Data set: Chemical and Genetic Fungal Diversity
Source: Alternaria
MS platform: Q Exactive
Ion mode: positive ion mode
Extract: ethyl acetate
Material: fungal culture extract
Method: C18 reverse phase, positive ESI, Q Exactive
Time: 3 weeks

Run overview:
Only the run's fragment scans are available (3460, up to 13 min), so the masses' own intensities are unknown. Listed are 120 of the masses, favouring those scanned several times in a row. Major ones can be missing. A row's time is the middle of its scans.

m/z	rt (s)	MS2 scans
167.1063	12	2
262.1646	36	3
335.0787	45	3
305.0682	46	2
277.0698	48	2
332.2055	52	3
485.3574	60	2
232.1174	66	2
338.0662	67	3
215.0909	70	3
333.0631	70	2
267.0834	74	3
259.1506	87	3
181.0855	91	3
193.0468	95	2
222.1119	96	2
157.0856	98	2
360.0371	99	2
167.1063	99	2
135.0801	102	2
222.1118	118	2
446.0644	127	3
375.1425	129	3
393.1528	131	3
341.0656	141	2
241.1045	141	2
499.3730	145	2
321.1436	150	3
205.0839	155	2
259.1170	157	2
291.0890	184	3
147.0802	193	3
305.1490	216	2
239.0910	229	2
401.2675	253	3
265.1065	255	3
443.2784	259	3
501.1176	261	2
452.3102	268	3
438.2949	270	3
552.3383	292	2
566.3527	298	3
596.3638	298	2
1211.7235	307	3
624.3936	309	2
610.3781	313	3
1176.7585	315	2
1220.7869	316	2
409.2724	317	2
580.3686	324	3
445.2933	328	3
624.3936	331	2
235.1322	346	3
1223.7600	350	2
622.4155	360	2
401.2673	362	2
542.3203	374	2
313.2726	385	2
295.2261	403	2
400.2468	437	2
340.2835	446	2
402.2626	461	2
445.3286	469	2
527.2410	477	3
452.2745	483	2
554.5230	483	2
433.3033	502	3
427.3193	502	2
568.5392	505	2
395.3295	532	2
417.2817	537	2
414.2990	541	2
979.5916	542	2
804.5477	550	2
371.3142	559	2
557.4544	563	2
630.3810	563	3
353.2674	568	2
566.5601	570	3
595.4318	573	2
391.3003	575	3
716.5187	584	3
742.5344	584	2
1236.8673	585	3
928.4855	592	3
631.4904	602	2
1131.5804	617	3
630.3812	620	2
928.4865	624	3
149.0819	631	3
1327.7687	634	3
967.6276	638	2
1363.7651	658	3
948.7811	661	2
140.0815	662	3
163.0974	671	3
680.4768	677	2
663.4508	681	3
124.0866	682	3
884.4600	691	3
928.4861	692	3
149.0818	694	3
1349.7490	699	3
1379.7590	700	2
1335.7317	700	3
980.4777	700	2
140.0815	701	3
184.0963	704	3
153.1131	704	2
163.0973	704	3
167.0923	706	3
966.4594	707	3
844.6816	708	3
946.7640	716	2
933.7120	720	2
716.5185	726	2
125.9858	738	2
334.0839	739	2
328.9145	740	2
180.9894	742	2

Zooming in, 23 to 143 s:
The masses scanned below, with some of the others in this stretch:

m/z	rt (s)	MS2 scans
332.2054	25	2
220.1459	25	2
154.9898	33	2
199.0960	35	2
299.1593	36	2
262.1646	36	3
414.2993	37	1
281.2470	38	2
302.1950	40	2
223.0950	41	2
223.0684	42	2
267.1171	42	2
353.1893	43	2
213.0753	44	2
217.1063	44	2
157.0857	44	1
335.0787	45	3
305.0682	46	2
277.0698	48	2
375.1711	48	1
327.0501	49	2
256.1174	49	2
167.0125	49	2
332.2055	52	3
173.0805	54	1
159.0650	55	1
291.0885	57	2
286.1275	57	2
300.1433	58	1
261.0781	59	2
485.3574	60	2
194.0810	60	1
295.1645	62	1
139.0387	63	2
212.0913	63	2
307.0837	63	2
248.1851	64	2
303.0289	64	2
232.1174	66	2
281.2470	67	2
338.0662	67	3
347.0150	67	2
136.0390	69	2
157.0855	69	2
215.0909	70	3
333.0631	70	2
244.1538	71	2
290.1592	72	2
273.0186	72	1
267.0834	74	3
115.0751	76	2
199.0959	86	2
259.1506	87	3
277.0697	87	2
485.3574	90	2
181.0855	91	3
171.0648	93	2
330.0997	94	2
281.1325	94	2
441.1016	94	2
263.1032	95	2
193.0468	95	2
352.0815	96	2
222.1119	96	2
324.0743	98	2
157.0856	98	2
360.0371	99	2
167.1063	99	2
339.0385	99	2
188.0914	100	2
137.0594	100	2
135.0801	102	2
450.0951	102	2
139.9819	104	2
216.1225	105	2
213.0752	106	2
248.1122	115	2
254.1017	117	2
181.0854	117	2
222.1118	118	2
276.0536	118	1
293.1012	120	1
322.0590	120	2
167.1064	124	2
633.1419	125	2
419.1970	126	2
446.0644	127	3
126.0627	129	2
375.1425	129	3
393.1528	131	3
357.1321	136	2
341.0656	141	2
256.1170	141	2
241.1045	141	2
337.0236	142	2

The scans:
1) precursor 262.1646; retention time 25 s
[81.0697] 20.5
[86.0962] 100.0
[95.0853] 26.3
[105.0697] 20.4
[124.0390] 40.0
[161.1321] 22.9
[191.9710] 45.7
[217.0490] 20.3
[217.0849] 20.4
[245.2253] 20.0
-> Ion formula probably C12H24NO5+. A better scan would help confirm this. Estimated probability 0.80.
Fragment ions: 124.0390: C6H6NO2+; 105.0697: C8H9+; 95.0853: C7H11+; 86.0962: C5H12N+; 81.0697: C6H9+

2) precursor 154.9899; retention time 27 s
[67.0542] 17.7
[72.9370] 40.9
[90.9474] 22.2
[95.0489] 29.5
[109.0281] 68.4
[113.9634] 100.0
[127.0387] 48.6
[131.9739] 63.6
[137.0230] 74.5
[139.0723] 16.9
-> Probably not a sample metabolite as such: iron adduct ion, FeC4H7N2O+. Estimated probability 0.93.

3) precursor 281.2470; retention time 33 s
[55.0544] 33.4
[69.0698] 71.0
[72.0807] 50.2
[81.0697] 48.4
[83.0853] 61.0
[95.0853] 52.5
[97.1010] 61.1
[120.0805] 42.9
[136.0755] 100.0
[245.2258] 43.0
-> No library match. Formula: undetermined. Losses from the precursor: 2 H2O to 245.2258. By mass alone: 97.1010 C7H13+, 95.0853 C7H11+, 83.0853 C6H11+, 81.0697 C6H9+, 72.0807 C4H10N+, 69.0698 C5H9+, 55.0544 C4H7+.

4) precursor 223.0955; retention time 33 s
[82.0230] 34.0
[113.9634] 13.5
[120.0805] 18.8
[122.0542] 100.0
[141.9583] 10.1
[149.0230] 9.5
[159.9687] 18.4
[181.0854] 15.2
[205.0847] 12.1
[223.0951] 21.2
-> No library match. Formula: undetermined. Losses from the precursor: H2O to 205.0847, C2H2O to 181.0854. By mass alone: 120.0805 C8H10N+.

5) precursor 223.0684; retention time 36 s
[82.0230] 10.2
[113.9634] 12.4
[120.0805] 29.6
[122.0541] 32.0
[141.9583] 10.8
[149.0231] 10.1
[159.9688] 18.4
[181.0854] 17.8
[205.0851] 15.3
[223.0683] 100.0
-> The ion is C8H12N2NaO4+. Another ion of the same compound would help confirm this.

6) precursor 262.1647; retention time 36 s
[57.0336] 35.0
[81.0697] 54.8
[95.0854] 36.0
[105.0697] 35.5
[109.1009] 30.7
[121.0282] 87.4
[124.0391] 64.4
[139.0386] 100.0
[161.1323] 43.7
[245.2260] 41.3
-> Ion formula probably C12H24NO5+. Another ion of the same compound would help confirm this. Estimated probability 0.80.
Fragment ions: 139.0386: C7H7O3+; 124.0391: C6H6NO2+; 121.0282: C7H5O2+; 109.1009: C8H13+; 105.0697: C8H9+; 95.0854: C7H11+; 81.0697: C6H9+; 57.0336: C3H5O+

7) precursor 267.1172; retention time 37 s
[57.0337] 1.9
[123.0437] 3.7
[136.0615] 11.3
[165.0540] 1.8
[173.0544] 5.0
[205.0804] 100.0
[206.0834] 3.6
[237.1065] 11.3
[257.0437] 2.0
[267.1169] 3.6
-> Likely formula C8H16N6O3 ([M+Na]+, ion C8H16N6NaO3+). Estimated probability 0.79.
Fragment ions: 267.1169: C8H16N6NaO3+ (precursor); 237.1065: C7H14N6NaO2+ (loss of CH2O); 205.0804: C6H10N6NaO+ (loss of C2H6O2); 136.0615: C5H6N5+
Ranked candidates for C8H16N6O3 [M+Na]+: COCN(COC)c1nc(N)nc(NCO)n1: 0.47; COCNc1nc(NCO)nc(NCOC)n1: 0.10; COCNc1nc(N)nc(N(CO)COC)n1: 0.05; something else: 0.38

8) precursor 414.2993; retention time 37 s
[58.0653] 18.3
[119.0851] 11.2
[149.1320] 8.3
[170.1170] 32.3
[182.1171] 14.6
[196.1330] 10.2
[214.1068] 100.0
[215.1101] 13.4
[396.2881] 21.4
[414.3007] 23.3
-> Likely formula C26H39NO3 ([M+H]+, ion C26H40NO3+).

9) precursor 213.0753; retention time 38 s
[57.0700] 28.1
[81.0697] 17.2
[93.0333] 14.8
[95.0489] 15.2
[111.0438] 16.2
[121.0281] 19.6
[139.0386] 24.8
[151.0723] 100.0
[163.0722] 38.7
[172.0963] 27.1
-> The ion is C10H13O5+. Estimated probability 0.98.
Fragment ions: 139.0386: C7H7O3+ (loss of C3H6O2); 121.0281: C7H5O2+ (loss of C3H8O3); 111.0438: C6H7O2+; 95.0489: C6H7O+; 93.0333: C6H5O+; 81.0697: C6H9+; 57.0700: C4H9+

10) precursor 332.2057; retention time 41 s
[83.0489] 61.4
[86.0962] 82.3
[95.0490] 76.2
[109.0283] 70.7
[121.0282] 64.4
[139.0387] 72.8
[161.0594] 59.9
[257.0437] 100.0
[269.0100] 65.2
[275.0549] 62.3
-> Ion formula probably C16H30NO6+. A better scan would help confirm this. Estimated probability 0.77.
Fragment ions: 161.0594: C10H9O2+; 139.0387: C7H7O3+; 121.0282: C7H5O2+; 109.0283: C6H5O2+; 95.0490: C6H7O+; 83.0489: C5H7O+

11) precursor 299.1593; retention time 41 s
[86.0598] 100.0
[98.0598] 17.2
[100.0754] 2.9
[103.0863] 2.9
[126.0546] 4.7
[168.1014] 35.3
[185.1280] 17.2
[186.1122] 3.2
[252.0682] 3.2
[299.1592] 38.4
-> Ion formula probably C14H23N2O5+. Estimated probability 0.71.
Fragment ions: 299.1592: C14H23N2O5+ (precursor); 185.1280: C9H17N2O2+; 168.1014: C9H14NO2+; 126.0546: C6H8NO2+; 98.0598: C5H8NO+; 86.0598: C4H8NO+

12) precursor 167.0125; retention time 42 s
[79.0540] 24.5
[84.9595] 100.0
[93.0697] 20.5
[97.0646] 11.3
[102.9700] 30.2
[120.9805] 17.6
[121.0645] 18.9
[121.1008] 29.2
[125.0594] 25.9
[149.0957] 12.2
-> Probably not a sample metabolite as such: calcium adduct ion, CaC5H7N2O2+. A better scan would help confirm this. Estimated probability 0.87.

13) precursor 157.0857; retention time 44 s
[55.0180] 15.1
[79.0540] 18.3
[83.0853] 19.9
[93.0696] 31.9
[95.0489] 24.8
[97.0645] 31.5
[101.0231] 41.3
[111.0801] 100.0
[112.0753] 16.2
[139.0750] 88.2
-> Likely formula C8H12O3 ([M+H]+, ion C8H13O3+). Estimated probability 0.87.
Fragment ions: 139.0750: C8H11O2+ (loss of H2O); 111.0801: C7H11O+ (loss of CH2O2); 101.0231: C4H5O3+ (loss of C4H8); 97.0645: C6H9O+ (loss of C2H4O2); 95.0489: C6H7O+ (loss of C2H6O2); 93.0696: C7H9+ (loss of CH2O2 + H2O); 83.0853: C6H11+ (loss of C2H2O3); 79.0540: C6H7+ (loss of C2H6O3); 55.0180: C3H3O+

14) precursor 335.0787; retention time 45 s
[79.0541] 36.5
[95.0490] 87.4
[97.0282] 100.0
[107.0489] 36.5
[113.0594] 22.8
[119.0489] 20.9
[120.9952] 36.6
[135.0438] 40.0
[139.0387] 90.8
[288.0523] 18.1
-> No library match. Formula candidates: C13H19O8S+ 0.58. The first would be C13H18O8S as [M+H]+. Assuming C13H19O8S+: fragments: 139.0387 C7H7O3+, 135.0438 C8H7O2+, 120.9952 C3H5O3S+, 119.0489 C8H7O+, 113.0594 C6H9O2+, 107.0489 C7H7O+, 97.0282 C5H5O2+, 95.0490 C6H7O+, 79.0541 C6H7+.

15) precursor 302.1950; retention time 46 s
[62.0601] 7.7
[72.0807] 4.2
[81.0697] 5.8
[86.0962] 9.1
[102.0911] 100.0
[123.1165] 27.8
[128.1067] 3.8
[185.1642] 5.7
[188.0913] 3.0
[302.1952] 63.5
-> Ion formula probably C15H28NO5+. Estimated probability 0.74.
Fragment ions: 302.1952: C15H28NO5+ (precursor); 123.1165: C9H15+; 102.0911: C5H12NO+; 86.0962: C5H12N+; 81.0697: C6H9+; 72.0807: C4H10N+; 62.0601: C2H8NO+
Ranked candidates for C15H27NO5 [M+H]+: CC1(C)CC(OC(=O)CCC(=O)O)CC(C)(C)N1CCO: 0.18; CCON1C(C)(C)CC(OC(=O)CCC(=O)O)CC1(C)C: 0.05; something else: 0.77

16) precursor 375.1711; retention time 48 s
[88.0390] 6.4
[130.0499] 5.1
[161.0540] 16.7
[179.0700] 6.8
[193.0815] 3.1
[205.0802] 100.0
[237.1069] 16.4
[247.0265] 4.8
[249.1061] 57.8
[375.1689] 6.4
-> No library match. Formula: undetermined. By mass alone: 130.0499 C5H8NO3+, 88.0390 C3H6NO2+.

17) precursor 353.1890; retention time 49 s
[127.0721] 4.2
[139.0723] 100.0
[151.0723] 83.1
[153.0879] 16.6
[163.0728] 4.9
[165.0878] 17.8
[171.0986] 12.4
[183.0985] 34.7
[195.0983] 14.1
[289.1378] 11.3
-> Ion formula probably C17H26N3O5+. What was isolated is the M+1 isotope of that ion.

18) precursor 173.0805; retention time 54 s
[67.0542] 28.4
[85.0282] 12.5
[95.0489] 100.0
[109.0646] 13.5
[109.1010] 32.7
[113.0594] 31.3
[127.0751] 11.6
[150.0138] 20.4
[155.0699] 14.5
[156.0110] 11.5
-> The ion is C8H13O4+. Estimated probability 1.00.
Fragment ions: 155.0699: C8H11O3+ (loss of H2O); 127.0751: C7H11O2+ (loss of CH2O2); 113.0594: C6H9O2+ (loss of C2H4O2); 109.0646: C7H9O+ (loss of CH2O2 + H2O); 95.0489: C6H7O+ (loss of C2H6O3); 85.0282: C4H5O2+ (loss of C4H8O2); 67.0542: C5H7+

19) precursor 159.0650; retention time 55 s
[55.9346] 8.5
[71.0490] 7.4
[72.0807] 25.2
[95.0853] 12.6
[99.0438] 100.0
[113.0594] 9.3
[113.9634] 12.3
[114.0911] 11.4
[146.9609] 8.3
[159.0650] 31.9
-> Likely formula C7H10O4 ([M+H]+, ion C7H11O4+). Estimated probability 0.93.
Fragment ions: 159.0650: C7H11O4+ (precursor); 113.0594: C6H9O2+ (loss of CH2O2); 99.0438: C5H7O2+ (loss of C2H4O2); 71.0490: C4H7O+ (loss of C3H4O3)
Ranked candidates for C7H10O4 [M+H]+: 4,6-dioxoheptanoic acid, CC(=O)CC(=O)CCC(=O)O: 0.07; 3,6-dioxoheptanoic acid, CC(=O)CCC(=O)CC(=O)O: 0.07; 3-methylidenehexanedioic acid, C=C(CCC(=O)O)CC(=O)O: 0.04; [(E)-3-acetyloxyprop-2-enyl] acetate, CC(=O)OC=CCOC(C)=O: 0.03; something else: 0.79

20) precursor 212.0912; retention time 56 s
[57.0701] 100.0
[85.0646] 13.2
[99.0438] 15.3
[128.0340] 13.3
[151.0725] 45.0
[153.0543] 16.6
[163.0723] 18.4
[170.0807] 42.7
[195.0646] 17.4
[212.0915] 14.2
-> The ion is C10H14NO4+. Estimated probability 0.99.
Fragment ions: 212.0915: C10H14NO4+ (precursor); 195.0646: C10H11O4+ (loss of NH3); 170.0807: C8H12NO3+ (loss of C2H2O); 153.0543: C8H9O3+ (loss of C2H5NO); 128.0340: C5H6NO3+ (loss of C5H8O); 99.0438: C5H7O2+; 85.0646: C5H9O+; 57.0701: C4H9+

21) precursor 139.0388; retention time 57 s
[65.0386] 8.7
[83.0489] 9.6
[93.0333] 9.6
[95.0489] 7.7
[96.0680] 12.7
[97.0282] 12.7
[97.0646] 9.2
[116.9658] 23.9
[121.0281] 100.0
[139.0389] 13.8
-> The ion is C7H7O3+. Estimated probability 1.00.
Fragment ions: 139.0389: C7H7O3+ (precursor); 121.0281: C7H5O2+ (loss of H2O); 97.0282: C5H5O2+ (loss of C2H2O); 95.0489: C6H7O+ (loss of CO2); 93.0333: C6H5O+ (loss of CH2O2); 83.0489: C5H7O+ (loss of C2O2); 65.0386: C5H5+ (loss of C2H2O3)

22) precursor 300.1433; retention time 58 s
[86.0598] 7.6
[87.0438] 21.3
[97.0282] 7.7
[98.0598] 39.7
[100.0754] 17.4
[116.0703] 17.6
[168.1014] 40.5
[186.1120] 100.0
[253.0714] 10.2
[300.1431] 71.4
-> The ion is C14H22NO6+. Estimated probability 0.93.
Fragment ions: 300.1431: C14H22NO6+ (precursor); 186.1120: C9H16NO3+; 168.1014: C9H14NO2+; 116.0703: C5H10NO2+; 100.0754: C5H10NO+; 98.0598: C5H8NO+; 97.0282: C5H5O2+; 87.0438: C4H7O2+; 86.0598: C4H8NO+

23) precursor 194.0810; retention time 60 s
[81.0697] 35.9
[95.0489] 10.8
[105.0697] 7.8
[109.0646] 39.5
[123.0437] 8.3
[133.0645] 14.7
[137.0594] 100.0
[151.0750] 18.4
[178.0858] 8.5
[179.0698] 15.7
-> The ion is C10H12NO3+. Estimated probability 0.96.
Fragment ions: 151.0750: C9H11O2+ (loss of HNCO); 137.0594: C8H9O2+ (loss of C2H3NO); 133.0645: C9H9O+ (loss of CH3NO2); 123.0437: C7H7O2+ (loss of C3H5NO); 109.0646: C7H9O+ (loss of C3H3NO2); 105.0697: C8H9+ (loss of C2H3NO3); 95.0489: C6H7O+ (loss of C4H5NO2); 81.0697: C6H9+

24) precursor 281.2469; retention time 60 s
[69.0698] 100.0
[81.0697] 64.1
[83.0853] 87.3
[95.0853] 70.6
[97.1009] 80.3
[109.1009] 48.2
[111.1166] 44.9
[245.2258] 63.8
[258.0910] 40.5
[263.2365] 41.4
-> The ion is C18H33O2+. Estimated probability 1.00.
Fragment ions: 263.2365: C18H31O+ (loss of H2O); 245.2258: C18H29+ (loss of 2 H2O); 111.1166: C8H15+; 109.1009: C8H13+; 97.1009: C7H13+; 95.0853: C7H11+; 83.0853: C6H11+; 81.0697: C6H9+; 69.0698: C5H9+

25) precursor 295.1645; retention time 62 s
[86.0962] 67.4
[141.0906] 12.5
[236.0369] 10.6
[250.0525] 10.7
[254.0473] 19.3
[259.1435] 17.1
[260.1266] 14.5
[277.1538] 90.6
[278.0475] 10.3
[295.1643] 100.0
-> Likely formula C15H22N2O4 ([M+H]+, ion C15H23N2O4+). Estimated probability 0.84.
Fragment ions: 295.1643: C15H23N2O4+ (precursor); 277.1538: C15H21N2O3+ (loss of H2O); 260.1266: C15H18NO3+ (loss of H2O + NH3); 259.1435: C15H19N2O2+ (loss of 2 H2O); 141.0906: C8H13O2+; 86.0962: C5H12N+

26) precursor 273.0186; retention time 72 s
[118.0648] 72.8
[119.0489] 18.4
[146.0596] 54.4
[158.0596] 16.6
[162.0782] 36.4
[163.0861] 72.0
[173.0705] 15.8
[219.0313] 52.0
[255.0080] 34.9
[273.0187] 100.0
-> The ion is C11H11Cl2N2O2+. Estimated probability 0.95.
Fragment ions: 273.0187: C11H11Cl2N2O2+ (precursor); 255.0080: C11H9Cl2N2O+ (loss of H2O); 219.0313: C11H8ClN2O+; 173.0705: C10H9N2O+ (loss of CH2Cl2O); 163.0861: C9H11N2O+; 162.0782: C9H10N2O+•; 158.0596: C10H8NO+; 146.0596: C9H8NO+; 119.0489: C8H7O+; 118.0648: C8H8N+

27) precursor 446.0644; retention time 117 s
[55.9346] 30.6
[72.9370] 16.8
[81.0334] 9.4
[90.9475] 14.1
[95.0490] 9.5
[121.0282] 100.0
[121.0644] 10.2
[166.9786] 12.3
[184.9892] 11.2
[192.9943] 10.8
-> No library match. Formula: undetermined. By mass alone: 121.0644 C8H9O+, 95.0490 C6H7O+, 81.0334 C5H5O+.

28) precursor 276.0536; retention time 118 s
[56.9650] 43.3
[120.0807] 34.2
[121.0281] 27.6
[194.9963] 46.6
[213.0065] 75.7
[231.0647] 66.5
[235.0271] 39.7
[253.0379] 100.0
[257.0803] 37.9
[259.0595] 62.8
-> Reads as metal adduct ion. Estimated probability 0.65.

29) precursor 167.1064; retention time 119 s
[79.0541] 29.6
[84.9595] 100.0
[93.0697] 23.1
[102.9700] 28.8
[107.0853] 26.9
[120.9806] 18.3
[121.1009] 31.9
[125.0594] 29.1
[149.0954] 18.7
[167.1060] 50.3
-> Likely formula C10H14O2 ([M+H]+, ion C10H15O2+). Estimated probability 0.75.
Fragment ions: 167.1060: C10H15O2+ (precursor); 149.0954: C10H13O+ (loss of H2O); 125.0594: C7H9O2+ (loss of C3H6); 121.1009: C9H13+ (loss of CH2O2); 107.0853: C8H11+ (loss of C2H4O2); 93.0697: C7H9+ (loss of C3H6O2); 79.0541: C6H7+ (loss of C4H8O2)
Ranked candidates for C10H14O2 [M+H]+: Perillic acid, C=C(C)C1CC=C(C(=O)O)CC1: 0.20; myrtenic acid, CC1(C)C2CC=C(C(=O)O)C1C2: 0.06; something else: 0.74

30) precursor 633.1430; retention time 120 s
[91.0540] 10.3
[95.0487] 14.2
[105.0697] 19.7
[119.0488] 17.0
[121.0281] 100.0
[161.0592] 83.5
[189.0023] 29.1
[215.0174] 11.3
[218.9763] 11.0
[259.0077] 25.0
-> Level 4: C29H28O16 | [M+H]+.
Fragment ions: 259.0077: C9H7O9+; 215.0174: C8H7O7+; 189.0023: C6H5O7+; 161.0592: C10H9O2+; 121.0281: C7H5O2+; 119.0488: C8H7O+; 105.0697: C8H9+; 95.0487: C6H7O+; 91.0540: C7H7+

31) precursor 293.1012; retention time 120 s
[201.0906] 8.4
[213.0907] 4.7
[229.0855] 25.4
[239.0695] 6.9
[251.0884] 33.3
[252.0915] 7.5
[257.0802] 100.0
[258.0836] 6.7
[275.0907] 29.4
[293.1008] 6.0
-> [M+H]+ of C15H16O6; probably Altenuene, COc1cc(O)c2c(c1)C1=CC(O)C(O)CC1(C)OC2=O or a near isomer. Estimated probability 0.76.
Fragment ions: 293.1008: C15H17O6+ (precursor); 275.0907: C15H15O5+ (loss of H2O); 257.0802: C15H13O4+ (loss of 2 H2O); 239.0695: C15H11O3+ (loss of 3 H2O); 229.0855: C14H13O3+ (loss of CH2O2 + H2O); 213.0907: C14H13O2+ (loss of CH4O4); 201.0906: C13H13O2+ (loss of C2H4O4)
Ranked candidates for C15H16O6 [M+H]+: Altenuene, COc1cc(O)c2c(c1)C1=CC(O)C(O)CC1(C)OC2=O: 0.48; something else: 0.52

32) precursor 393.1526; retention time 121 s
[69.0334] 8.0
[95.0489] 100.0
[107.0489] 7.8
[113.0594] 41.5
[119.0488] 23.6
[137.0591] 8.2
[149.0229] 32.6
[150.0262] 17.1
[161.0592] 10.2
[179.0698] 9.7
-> Ion formula probably C20H25O8+. Estimated probability 0.81.
Fragment ions: 179.0698: C10H11O3+; 161.0592: C10H9O2+; 149.0229: C8H5O3+; 137.0591: C8H9O2+; 119.0488: C8H7O+; 113.0594: C6H9O2+; 107.0489: C7H7O+; 95.0489: C6H7O+; 69.0334: C4H5O+
Ranked candidates: Vermiculine, CC(=O)CC1CCC(=O)C=CC(=O)OC(CC(C)=O)CCC(=O)C=CC(=O)O1 as [M+H]+: 0.19; Diplopyrone, CC(O)C1C=CC2OC(=O)C=CC2O1 as [2M+H]+: 0.10; Diplobifuranylone D, CC(O)C1C=CC(C2C=CC(=O)O2)O1 as [2M+H]+: 0.03; something else: 0.68

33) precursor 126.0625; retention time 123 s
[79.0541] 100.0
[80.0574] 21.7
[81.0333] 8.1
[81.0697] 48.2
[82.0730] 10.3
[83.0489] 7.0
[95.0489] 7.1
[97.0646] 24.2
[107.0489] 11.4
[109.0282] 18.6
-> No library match. Formula: undetermined.

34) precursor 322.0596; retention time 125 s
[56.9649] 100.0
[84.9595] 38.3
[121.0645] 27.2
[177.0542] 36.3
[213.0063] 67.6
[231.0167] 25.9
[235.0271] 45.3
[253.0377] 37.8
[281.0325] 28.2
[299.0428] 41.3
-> Probably not a sample metabolite as such: calcium adduct ion, CaC13H16NO6+. Estimated probability 0.72.

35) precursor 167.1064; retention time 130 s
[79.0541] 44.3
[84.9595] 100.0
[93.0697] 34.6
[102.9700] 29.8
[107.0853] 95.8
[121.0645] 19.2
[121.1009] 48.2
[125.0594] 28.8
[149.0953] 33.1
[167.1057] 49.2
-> The ion is C10H15O2+. Estimated probability 1.00.
Fragment ions: 167.1057: C10H15O2+ (precursor); 149.0953: C10H13O+ (loss of H2O); 125.0594: C7H9O2+ (loss of C3H6); 121.1009: C9H13+ (loss of CH2O2); 121.0645: C8H9O+ (loss of C2H6O); 107.0853: C8H11+ (loss of C2H4O2); 93.0697: C7H9+ (loss of C3H6O2); 79.0541: C6H7+ (loss of C4H8O2)

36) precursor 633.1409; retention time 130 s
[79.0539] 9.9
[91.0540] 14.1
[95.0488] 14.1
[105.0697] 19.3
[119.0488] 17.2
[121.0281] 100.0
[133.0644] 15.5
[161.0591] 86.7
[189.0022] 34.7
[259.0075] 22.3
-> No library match. Formula candidates: C27H30NaO16+ 0.67; C22H34O19P+ 0.21. The first would be C27H30O16 as [M+Na]+. Assuming C27H30NaO16+: assigned product ions: 259.0075 C9H7O9+, 189.0022 C6H5O7+, 161.0591 C10H9O2+, 133.0644 C9H9O+, 121.0281 C7H5O2+, 119.0488 C8H7O+, 105.0697 C8H9+, 95.0488 C6H7O+, 91.0540 C7H7+, 79.0539 C6H7+.

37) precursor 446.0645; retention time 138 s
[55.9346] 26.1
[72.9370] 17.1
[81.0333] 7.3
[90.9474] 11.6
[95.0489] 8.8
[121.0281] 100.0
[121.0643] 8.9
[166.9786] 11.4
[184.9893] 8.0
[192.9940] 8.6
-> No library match. Formula candidates: C19H16N3O8S+ 0.15. By mass alone: 121.0643 C8H9O+, 95.0489 C6H7O+, 81.0333 C5H5O+.

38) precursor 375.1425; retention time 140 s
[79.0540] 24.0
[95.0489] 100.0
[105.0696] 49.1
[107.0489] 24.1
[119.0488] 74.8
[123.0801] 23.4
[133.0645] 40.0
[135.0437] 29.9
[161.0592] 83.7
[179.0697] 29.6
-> Ion formula probably C20H23O7+. Estimated probability 0.81.
Fragment ions: 179.0697: C10H11O3+; 161.0592: C10H9O2+; 135.0437: C8H7O2+; 133.0645: C9H9O+; 123.0801: C8H11O+; 119.0488: C8H7O+; 107.0489: C7H7O+; 105.0696: C8H9+; 95.0489: C6H7O+; 79.0540: C6H7+

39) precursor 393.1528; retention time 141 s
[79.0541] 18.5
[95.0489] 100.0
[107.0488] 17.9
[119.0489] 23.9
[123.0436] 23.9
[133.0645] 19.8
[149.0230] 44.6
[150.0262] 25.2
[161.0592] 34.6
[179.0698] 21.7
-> Ion formula probably C20H25O8+. Estimated probability 0.81.
Fragment ions: 179.0698: C10H11O3+; 161.0592: C10H9O2+; 149.0230: C8H5O3+; 133.0645: C9H9O+; 123.0436: C7H7O2+; 119.0489: C8H7O+; 107.0488: C7H7O+; 95.0489: C6H7O+; 79.0541: C6H7+
Ranked candidates: Vermiculine, CC(=O)CC1CCC(=O)C=CC(=O)OC(CC(C)=O)CCC(=O)C=CC(=O)O1 as [M+H]+: 0.19; Diplopyrone, CC(O)C1C=CC2OC(=O)C=CC2O1 as [2M+H]+: 0.10; Diplobifuranylone D, CC(O)C1C=CC(C2C=CC(=O)O2)O1 as [2M+H]+: 0.03; something else: 0.68

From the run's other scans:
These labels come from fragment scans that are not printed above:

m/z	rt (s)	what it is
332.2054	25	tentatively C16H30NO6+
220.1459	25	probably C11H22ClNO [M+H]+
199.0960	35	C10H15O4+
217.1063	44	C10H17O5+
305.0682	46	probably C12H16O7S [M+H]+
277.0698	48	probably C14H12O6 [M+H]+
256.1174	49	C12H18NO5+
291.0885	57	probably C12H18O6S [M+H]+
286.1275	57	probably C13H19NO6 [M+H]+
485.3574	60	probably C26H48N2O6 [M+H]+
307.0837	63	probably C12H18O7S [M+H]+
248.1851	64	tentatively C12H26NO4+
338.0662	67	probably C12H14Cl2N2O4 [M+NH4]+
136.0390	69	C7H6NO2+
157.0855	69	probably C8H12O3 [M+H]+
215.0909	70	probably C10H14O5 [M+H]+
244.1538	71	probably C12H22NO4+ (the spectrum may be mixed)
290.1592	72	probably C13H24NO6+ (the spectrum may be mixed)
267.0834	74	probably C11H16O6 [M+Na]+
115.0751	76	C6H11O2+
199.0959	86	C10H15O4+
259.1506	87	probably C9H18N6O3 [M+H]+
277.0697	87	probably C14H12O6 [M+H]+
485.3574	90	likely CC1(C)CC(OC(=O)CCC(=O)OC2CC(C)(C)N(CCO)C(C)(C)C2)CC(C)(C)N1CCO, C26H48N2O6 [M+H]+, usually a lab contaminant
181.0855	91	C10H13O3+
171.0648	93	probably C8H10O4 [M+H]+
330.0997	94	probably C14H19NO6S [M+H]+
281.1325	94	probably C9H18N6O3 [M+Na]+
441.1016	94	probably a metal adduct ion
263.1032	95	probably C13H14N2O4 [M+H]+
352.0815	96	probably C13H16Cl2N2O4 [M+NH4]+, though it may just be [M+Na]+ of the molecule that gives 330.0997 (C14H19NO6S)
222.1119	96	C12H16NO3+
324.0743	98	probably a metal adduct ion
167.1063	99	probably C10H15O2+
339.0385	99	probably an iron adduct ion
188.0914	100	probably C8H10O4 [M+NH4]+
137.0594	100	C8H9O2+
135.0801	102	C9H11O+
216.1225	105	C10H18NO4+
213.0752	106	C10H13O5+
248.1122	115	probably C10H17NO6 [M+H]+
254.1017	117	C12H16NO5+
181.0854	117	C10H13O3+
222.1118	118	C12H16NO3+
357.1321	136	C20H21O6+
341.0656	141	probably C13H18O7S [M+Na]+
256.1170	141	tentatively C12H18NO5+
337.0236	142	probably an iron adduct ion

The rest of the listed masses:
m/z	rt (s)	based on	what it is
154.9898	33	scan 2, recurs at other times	probably an iron adduct ion (perhaps background, or a peak's tail)
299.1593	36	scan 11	tentatively C14H23N2O5+
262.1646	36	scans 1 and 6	tentatively C12H24NO5+
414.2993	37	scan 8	probably C26H39NO3 [M+H]+
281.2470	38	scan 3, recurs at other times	unlabelled (perhaps background, or a peak's tail)
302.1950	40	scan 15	tentatively C15H28NO5+
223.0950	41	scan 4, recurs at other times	unlabelled (perhaps background, or a peak's tail)
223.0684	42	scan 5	probably C8H12N2NaO4+
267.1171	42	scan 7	probably C8H16N6O3 [M+Na]+
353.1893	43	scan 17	perhaps an isotope peak of C17H26N3O5+
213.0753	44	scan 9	C10H13O5+
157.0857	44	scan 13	probably C8H12O3 [M+H]+
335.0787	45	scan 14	unlabelled
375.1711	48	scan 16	unlabelled
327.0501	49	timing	probably [M+Na]+ of the molecule that gives 305.0682 (C12H16O7S)
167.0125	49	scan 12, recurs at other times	probably a calcium adduct ion (perhaps background, or a peak's tail)
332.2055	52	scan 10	tentatively C16H30NO6+
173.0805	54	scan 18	C8H13O4+
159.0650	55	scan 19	probably C7H10O4 [M+H]+
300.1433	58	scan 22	C14H22NO6+
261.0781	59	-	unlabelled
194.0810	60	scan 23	C10H12NO3+
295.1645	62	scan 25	probably C15H22N2O4 [M+H]+
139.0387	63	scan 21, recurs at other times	C7H7O3+ (perhaps background, or a peak's tail)
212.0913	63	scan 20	C10H14NO4+
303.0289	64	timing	probably [M+H-H2O]+ of the molecule that gives 338.0662 (C12H14Cl2N2O4)
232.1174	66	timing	probably [M+NH4]+ of the molecule that gives 215.0909 (C10H14O5)
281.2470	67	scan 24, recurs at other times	C18H33O2+ (perhaps background, or a peak's tail)
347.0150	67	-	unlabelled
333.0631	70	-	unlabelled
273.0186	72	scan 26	C11H11Cl2N2O2+
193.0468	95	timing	probably [M+Na]+ of the molecule that gives 171.0648 (C8H10O4)
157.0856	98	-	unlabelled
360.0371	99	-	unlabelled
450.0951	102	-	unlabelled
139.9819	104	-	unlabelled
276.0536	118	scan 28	probably a metal adduct ion
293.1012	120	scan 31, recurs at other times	likely Altenuene or an isomer, C15H16O6 [M+H]+ (perhaps background, or a peak's tail)
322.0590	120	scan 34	probably a calcium adduct ion
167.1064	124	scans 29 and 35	probably C10H14O2 [M+H]+
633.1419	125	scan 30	probably C29H28O16 [M+H]+
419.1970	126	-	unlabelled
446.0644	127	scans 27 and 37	unlabelled
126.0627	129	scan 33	unlabelled
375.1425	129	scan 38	tentatively C20H23O7+
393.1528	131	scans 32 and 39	tentatively C20H25O8+
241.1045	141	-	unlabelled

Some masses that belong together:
- At 46 s, 2 masses probably come from one molecule, C12H16O7S: 305.0682 [M+H]+ and 327.0501 [M+Na]+.
- At 67 s, 2 masses probably come from one molecule, C12H14Cl2N2O4: 338.0662 [M+NH4]+ and 303.0289 [M+H-H2O]+.
- At 70 s, 2 masses probably come from one molecule, C10H14O5: 215.0909 [M+H]+ and 232.1174 [M+NH4]+.
- At 93 s, 2 masses probably come from one molecule, C8H10O4: 171.0648 [M+H]+ and 193.0468 [M+Na]+.